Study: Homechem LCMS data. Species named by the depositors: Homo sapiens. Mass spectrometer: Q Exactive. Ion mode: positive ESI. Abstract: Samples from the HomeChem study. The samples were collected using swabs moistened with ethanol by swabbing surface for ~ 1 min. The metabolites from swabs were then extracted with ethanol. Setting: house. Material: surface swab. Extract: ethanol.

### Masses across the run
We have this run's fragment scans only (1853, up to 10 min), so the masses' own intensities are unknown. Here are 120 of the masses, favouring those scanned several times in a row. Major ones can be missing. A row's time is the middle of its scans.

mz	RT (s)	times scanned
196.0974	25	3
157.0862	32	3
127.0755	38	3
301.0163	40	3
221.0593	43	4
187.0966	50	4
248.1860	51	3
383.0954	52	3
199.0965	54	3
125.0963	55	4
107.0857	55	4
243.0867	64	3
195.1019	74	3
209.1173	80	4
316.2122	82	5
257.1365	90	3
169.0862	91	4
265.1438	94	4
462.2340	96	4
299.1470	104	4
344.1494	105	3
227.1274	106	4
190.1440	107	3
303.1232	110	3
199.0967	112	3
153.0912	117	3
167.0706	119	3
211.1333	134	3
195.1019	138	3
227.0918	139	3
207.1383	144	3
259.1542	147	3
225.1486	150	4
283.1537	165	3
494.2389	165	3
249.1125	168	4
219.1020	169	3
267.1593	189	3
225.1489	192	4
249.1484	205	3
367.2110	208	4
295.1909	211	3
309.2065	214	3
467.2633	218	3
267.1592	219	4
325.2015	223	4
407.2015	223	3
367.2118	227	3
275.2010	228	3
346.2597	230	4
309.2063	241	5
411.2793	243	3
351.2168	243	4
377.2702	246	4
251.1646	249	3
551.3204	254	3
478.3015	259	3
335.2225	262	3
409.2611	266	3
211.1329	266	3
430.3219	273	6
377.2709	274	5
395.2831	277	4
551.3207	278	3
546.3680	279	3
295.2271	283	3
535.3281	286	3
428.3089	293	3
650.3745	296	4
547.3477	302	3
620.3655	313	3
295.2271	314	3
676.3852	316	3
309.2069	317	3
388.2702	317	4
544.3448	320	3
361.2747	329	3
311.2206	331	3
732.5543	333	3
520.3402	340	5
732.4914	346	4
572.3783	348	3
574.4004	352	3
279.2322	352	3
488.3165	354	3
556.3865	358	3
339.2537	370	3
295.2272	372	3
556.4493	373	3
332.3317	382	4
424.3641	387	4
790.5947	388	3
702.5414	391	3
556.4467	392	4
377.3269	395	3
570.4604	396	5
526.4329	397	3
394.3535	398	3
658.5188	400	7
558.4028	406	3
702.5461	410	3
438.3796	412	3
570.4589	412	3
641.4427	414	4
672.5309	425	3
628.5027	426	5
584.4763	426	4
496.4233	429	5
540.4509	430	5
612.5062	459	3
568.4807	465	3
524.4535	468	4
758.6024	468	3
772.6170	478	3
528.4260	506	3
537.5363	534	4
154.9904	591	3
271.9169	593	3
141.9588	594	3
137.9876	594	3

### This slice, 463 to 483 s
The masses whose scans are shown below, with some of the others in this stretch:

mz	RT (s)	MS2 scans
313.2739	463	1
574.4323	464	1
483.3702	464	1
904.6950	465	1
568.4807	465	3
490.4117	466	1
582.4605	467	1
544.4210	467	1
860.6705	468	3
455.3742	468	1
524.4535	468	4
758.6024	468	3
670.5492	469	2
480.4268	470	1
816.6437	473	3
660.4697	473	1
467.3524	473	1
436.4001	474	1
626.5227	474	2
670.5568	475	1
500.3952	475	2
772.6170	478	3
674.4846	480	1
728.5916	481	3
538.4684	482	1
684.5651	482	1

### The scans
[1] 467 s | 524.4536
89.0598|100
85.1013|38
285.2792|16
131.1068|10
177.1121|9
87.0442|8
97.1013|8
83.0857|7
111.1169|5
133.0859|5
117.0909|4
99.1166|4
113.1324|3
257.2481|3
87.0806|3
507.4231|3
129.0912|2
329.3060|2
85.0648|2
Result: Ion C28H62NO7+, likely [M+NH4]+ of C28H58O7; structure open. Estimated probability 0.98. Likely class: Organooxygen compounds.
Assigned peaks: 83.0857 C6H11+; 85.1013 C6H13+; 87.0442 C4H7O2+; 97.1013 C7H13+; 111.1169 C8H15+; 117.0909 C6H13O2+; 131.1068 C7H15O2+; 285.2792 C18H37O2+

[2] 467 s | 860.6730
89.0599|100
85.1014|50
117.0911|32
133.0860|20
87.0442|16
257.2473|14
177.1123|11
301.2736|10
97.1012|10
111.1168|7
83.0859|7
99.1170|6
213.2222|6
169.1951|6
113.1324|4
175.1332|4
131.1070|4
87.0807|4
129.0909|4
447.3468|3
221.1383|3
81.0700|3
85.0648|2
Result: [M+NH4]+ of C44H90O14; a weak lead is CCCCCCCCCCCCCCCCCCOCCOCCOCCOCCOCCOCCOCCOCCOCCOCCOCCOCCOCCO or something close to it. Estimated probability 0.52. Likely class: Organooxygen compounds.
Assigned peaks: 83.0859 C6H11+; 85.1014 C6H13+; 87.0442 C4H7O2+; 89.0599 C4H9O2+; 97.1012 C7H13+; 99.1170 C7H15+; 111.1168 C8H15+; 113.1324 C8H17+; 117.0911 C6H13O2+; 131.1070 C7H15O2+; 169.1951 C12H25+; 175.1332 C9H19O3+; 177.1123 C8H17O4+; 213.2222 C14H29O+; 257.2473 C16H33O2+; 301.2736 C18H37O3+

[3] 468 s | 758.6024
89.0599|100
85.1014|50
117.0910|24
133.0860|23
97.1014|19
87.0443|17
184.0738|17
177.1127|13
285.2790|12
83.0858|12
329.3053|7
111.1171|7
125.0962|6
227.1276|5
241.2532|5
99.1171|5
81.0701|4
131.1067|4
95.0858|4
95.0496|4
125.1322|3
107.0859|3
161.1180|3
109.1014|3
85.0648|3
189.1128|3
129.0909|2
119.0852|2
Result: Ion C39H84NO12+, likely [M+NH4]+ of C39H80O12; structure open. Estimated probability 0.92. Likely class: Organooxygen compounds.
Chance of each structure for C39H80O12 [M+NH4]+: 0.08 CCCCCCCCCCCCOCC(C)OCC(C)OCC(C)OCC(C)OCC(C)OCCOCCOCCOCCOCCOCCO; 0.04 CCCCCCCCCCCCCCCCCOCCOCCOCCOCCOCCOCCOCCOCCOCCOCCOCCO; 0.88 something else
Assigned peaks: 81.0701 C6H9+; 83.0858 C6H11+; 85.1014 C6H13+; 87.0443 C4H7O2+; 89.0599 C4H9O2+; 97.1014 C7H13+; 99.1171 C7H15+; 111.1171 C8H15+; 117.0910 C6H13O2+; 131.1067 C7H15O2+; 177.1127 C8H17O4+; 227.1276 C12H19O4+; 241.2532 C16H33O+; 285.2790 C18H37O2+; 329.3053 C20H41O3+

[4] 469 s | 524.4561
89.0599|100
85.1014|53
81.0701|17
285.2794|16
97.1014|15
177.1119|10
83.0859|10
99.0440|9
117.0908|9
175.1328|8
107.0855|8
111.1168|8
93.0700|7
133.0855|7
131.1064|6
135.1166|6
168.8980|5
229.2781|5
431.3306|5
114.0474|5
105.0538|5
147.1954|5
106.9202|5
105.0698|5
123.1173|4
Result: Ion C28H62NO7+, likely [M+NH4]+ of C28H58O7; structure open. Estimated probability 0.92. Likely class: Organooxygen compounds.
Assigned peaks: 81.0701 C6H9+; 83.0859 C6H11+; 85.1014 C6H13+; 93.0700 C7H9+; 97.1014 C7H13+; 99.0440 C5H7O2+; 105.0538 C4H9O3+; 105.0698 C8H9+; 107.0855 C8H11+; 111.1168 C8H15+; 117.0908 C6H13O2+; 123.1173 C9H15+; 131.1064 C7H15O2+; 135.1166 C10H15+; 175.1328 C9H19O3+; 285.2794 C18H37O2+

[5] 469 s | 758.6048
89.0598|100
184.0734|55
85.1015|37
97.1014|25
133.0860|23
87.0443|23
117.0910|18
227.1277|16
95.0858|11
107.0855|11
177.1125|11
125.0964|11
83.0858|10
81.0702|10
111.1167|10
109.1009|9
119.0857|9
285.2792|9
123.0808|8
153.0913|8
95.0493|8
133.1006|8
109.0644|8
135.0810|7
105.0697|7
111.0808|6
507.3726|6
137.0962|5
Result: Formula only (level 4): ion C43H85NO7P+; adduct uncertain.
Assigned peaks: 81.0702 C6H9+; 83.0858 C6H11+; 85.1015 C6H13+; 87.0443 C4H7O2+; 95.0493 C6H7O+; 95.0858 C7H11+; 97.1014 C7H13+; 105.0697 C8H9+; 107.0855 C8H11+; 109.0644 C7H9O+; 109.1009 C8H13+; 111.0808 C7H11O+; 111.1167 C8H15+; 117.0910 C6H13O2+; 119.0857 C9H11+; 137.0962 C9H13O+; 153.0913 C9H13O2+; 184.0734 C5H15NO4P+; 227.1277 C12H19O4+; 285.2792 C18H37O2+

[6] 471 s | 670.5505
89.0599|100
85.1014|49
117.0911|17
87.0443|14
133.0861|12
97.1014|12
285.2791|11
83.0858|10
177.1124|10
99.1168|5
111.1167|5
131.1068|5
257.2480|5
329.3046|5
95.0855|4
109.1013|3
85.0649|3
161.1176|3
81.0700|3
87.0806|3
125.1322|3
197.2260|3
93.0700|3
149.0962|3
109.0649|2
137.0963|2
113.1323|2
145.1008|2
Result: Ion C35H76NO10+, likely [M+NH4]+ of C35H72O10; structure open. Estimated probability 0.80. Likely class: Organooxygen compounds. A better scan would help confirm this.
Assigned peaks: 83.0858 C6H11+; 85.1014 C6H13+; 87.0443 C4H7O2+; 95.0855 C7H11+; 97.1014 C7H13+; 99.1168 C7H15+; 111.1167 C8H15+; 117.0911 C6H13O2+; 131.1068 C7H15O2+; 257.2480 C16H33O2+; 285.2791 C18H37O2+; 329.3046 C20H41O3+

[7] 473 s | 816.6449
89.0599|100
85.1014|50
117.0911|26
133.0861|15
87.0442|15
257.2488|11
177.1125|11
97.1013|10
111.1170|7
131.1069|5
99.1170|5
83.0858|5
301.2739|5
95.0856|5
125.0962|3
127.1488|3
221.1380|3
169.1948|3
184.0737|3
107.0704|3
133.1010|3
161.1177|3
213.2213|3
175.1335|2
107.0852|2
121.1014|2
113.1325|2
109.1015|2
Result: [M+NH4]+ of C42H86O13; a weak lead is CCCCCCCCCCCCCOCCOCCOCCOCCOCCOCCOCCOCCOCCOCCOCCOCCOCCCCC or something close to it. Estimated probability 0.52. Likely class: Organooxygen compounds.
Assigned peaks: 83.0858 C6H11+; 85.1014 C6H13+; 87.0442 C4H7O2+; 89.0599 C4H9O2+; 95.0856 C7H11+; 97.1013 C7H13+; 99.1170 C7H15+; 111.1170 C8H15+; 117.0911 C6H13O2+; 131.1069 C7H15O2+; 177.1125 C8H17O4+; 257.2488 C16H33O2+; 301.2739 C18H37O3+

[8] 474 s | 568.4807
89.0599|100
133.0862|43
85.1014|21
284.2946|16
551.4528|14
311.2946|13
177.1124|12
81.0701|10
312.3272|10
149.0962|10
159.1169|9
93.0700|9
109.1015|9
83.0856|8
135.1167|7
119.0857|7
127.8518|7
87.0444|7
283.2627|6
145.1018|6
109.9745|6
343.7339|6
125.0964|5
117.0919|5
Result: Ion C30H66NO8+, likely [M+NH4]+ of C30H62O8; structure open. Estimated probability 0.88. Likely class: Organooxygen compounds. A better scan would help confirm this.
Assigned peaks: 81.0701 C6H9+; 83.0856 C6H11+; 85.1014 C6H13+; 87.0444 C4H7O2+; 93.0700 C7H9+; 109.1015 C8H13+; 117.0919 C6H13O2+; 119.0857 C9H11+; 135.1167 C10H15+; 145.1018 C11H13+; 149.0962 C10H13O+; 159.1169 C12H15+; 283.2627 C18H35O2+; 284.2946 C18H38NO+; 311.2946 C20H39O2+; 312.3272 C20H42NO+; 551.4528 C30H63O8+

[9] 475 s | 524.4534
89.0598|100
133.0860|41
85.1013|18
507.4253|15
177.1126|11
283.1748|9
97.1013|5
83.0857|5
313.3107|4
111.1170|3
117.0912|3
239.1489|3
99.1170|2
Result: [M+NH4]+ of C28H58O7; a weak lead is CCCCCCCCCCCCCCCCOCCOCCOCCOCCOCCOCCO or something close to it. Estimated probability 0.57. Likely class: Organooxygen compounds.
Assigned peaks: 83.0857 C6H11+; 85.1013 C6H13+; 97.1013 C7H13+; 283.1748 C12H27O7+; 507.4253 C28H59O7+

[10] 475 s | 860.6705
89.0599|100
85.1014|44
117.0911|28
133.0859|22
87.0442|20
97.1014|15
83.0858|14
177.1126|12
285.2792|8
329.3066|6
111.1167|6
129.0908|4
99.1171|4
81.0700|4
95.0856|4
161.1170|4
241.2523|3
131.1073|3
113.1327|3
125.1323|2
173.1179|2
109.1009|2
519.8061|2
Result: [M+NH4]+ of C44H90O14; a weak lead is CCCCCCCCCCCCCCCCCCOCCOCCOCCOCCOCCOCCOCCOCCOCCOCCOCCOCCOCCO or something close to it. Estimated probability 0.52. Likely class: Organooxygen compounds.
Assigned peaks: 81.0700 C6H9+; 83.0858 C6H11+; 85.1014 C6H13+; 87.0442 C4H7O2+; 89.0599 C4H9O2+; 97.1014 C7H13+; 99.1171 C7H15+; 111.1167 C8H15+; 117.0911 C6H13O2+; 129.0908 C7H13O2+; 177.1126 C8H17O4+; 285.2792 C18H37O2+; 329.3066 C20H41O3+

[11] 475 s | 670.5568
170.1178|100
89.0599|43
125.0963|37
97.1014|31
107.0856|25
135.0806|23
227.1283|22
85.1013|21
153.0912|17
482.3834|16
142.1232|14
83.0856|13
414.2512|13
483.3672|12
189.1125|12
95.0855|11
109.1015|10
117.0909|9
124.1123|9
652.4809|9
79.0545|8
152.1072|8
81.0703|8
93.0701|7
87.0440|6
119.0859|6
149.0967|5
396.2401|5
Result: Small ions: 170.1178 C9H16NO2+, 152.1072 C9H14NO+, 149.0967 C10H13O+, 142.1232 C8H16NO+, 124.1123 C8H14N+, 119.0859 C9H11+, 117.0909 C6H13O2+, 109.1015 C8H13+, 107.0856 C8H11+, 97.1014 C7H13+, 95.0855 C7H11+, 93.0701 C7H9+, 89.0599 C4H9O2+, 87.0440 C4H7O2+, 85.1013 C6H13+, 83.0856 C6H11+, 81.0703 C6H9+, 79.0545 C6H7+. Commonly read as 89.0599 (polyethylene glycol unit), though other structures fit.

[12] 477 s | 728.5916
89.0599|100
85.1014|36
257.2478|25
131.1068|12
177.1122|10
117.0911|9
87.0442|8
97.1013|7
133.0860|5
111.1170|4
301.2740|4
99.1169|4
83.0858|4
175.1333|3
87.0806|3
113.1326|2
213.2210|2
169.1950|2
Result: [M+NH4]+ of C38H78O11; a weak lead is CCCCCCCCCCCCOCC(C)OCC(C)OCC(C)OCC(C)OCC(C)OCC(C)OCCOCCOCCOCCO or something close to it. Estimated probability 0.52. Likely class: Organooxygen compounds.
Assigned peaks: 85.1014 C6H13+; 87.0442 C4H7O2+; 97.1013 C7H13+; 111.1170 C8H15+; 117.0911 C6H13O2+; 131.1068 C7H15O2+; 257.2478 C16H33O2+

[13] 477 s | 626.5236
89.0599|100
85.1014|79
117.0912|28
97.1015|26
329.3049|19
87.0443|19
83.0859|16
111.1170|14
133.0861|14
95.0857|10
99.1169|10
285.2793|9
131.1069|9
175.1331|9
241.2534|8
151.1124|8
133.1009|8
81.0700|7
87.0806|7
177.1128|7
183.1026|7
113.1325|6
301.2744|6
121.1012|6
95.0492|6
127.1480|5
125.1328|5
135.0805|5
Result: Ion C33H72NO9+, likely [M+NH4]+ of C33H68O9; structure open. A better scan would help confirm this. Estimated probability 0.78.
Assigned peaks: 81.0700 C6H9+; 83.0859 C6H11+; 85.1014 C6H13+; 87.0443 C4H7O2+; 87.0806 C5H11O+; 95.0492 C6H7O+; 95.0857 C7H11+; 97.1015 C7H13+; 99.1169 C7H15+; 111.1170 C8H15+; 113.1325 C8H17+; 117.0912 C6H13O2+; 125.1328 C9H17+; 127.1480 C9H19+; 131.1069 C7H15O2+; 151.1124 C10H15O+; 175.1331 C9H19O3+; 183.1026 C10H15O3+; 241.2534 C16H33O+; 285.2793 C18H37O2+; 301.2744 C18H37O3+; 329.3049 C20H41O3+

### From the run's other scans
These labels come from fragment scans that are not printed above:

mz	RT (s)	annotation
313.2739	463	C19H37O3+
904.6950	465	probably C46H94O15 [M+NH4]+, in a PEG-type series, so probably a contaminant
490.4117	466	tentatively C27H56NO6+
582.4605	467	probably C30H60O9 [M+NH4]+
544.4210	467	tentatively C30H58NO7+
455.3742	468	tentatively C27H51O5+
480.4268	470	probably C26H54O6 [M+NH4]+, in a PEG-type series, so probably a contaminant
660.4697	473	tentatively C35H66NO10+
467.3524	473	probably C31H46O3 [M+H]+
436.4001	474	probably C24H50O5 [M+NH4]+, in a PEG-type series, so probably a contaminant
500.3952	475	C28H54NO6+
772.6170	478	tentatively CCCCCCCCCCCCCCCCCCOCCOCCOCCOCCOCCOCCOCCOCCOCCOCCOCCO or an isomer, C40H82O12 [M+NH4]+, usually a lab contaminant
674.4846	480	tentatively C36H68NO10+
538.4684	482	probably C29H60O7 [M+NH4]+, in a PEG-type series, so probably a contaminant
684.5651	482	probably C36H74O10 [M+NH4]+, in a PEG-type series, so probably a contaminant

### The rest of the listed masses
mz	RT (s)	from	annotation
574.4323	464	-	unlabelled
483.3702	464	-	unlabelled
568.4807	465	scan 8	probably C30H62O8 [M+NH4]+, in a PEG-type series, so probably a contaminant
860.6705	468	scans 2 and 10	tentatively CCCCCCCCCCCCCCCCCCOCCOCCOCCOCCOCCOCCOCCOCCOCCOCCOCCOCCOCCO or an isomer, C44H90O14 [M+NH4]+, usually a lab contaminant
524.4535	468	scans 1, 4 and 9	tentatively CCCCCCCCCCCCCCCCOCCOCCOCCOCCOCCOCCO or an isomer, C28H58O7 [M+NH4]+, usually a lab contaminant
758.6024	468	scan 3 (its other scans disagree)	probably C39H80O12 [M+NH4]+, in a PEG-type series, so probably a contaminant
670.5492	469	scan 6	probably C35H72O10 [M+NH4]+, in a PEG-type series, so probably a contaminant
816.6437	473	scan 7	tentatively CCCCCCCCCCCCCOCCOCCOCCOCCOCCOCCOCCOCCOCCOCCOCCOCCOCCCCC or an isomer, C42H86O13 [M+NH4]+, usually a lab contaminant
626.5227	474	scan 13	probably C33H68O9 [M+NH4]+, in a PEG-type series, so probably a contaminant
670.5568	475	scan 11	unlabelled
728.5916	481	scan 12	tentatively CCCCCCCCCCCCOCC(C)OCC(C)OCC(C)OCC(C)OCC(C)OCC(C)OCCOCCOCCOCCO or an isomer, C38H78O11 [M+NH4]+, usually a lab contaminant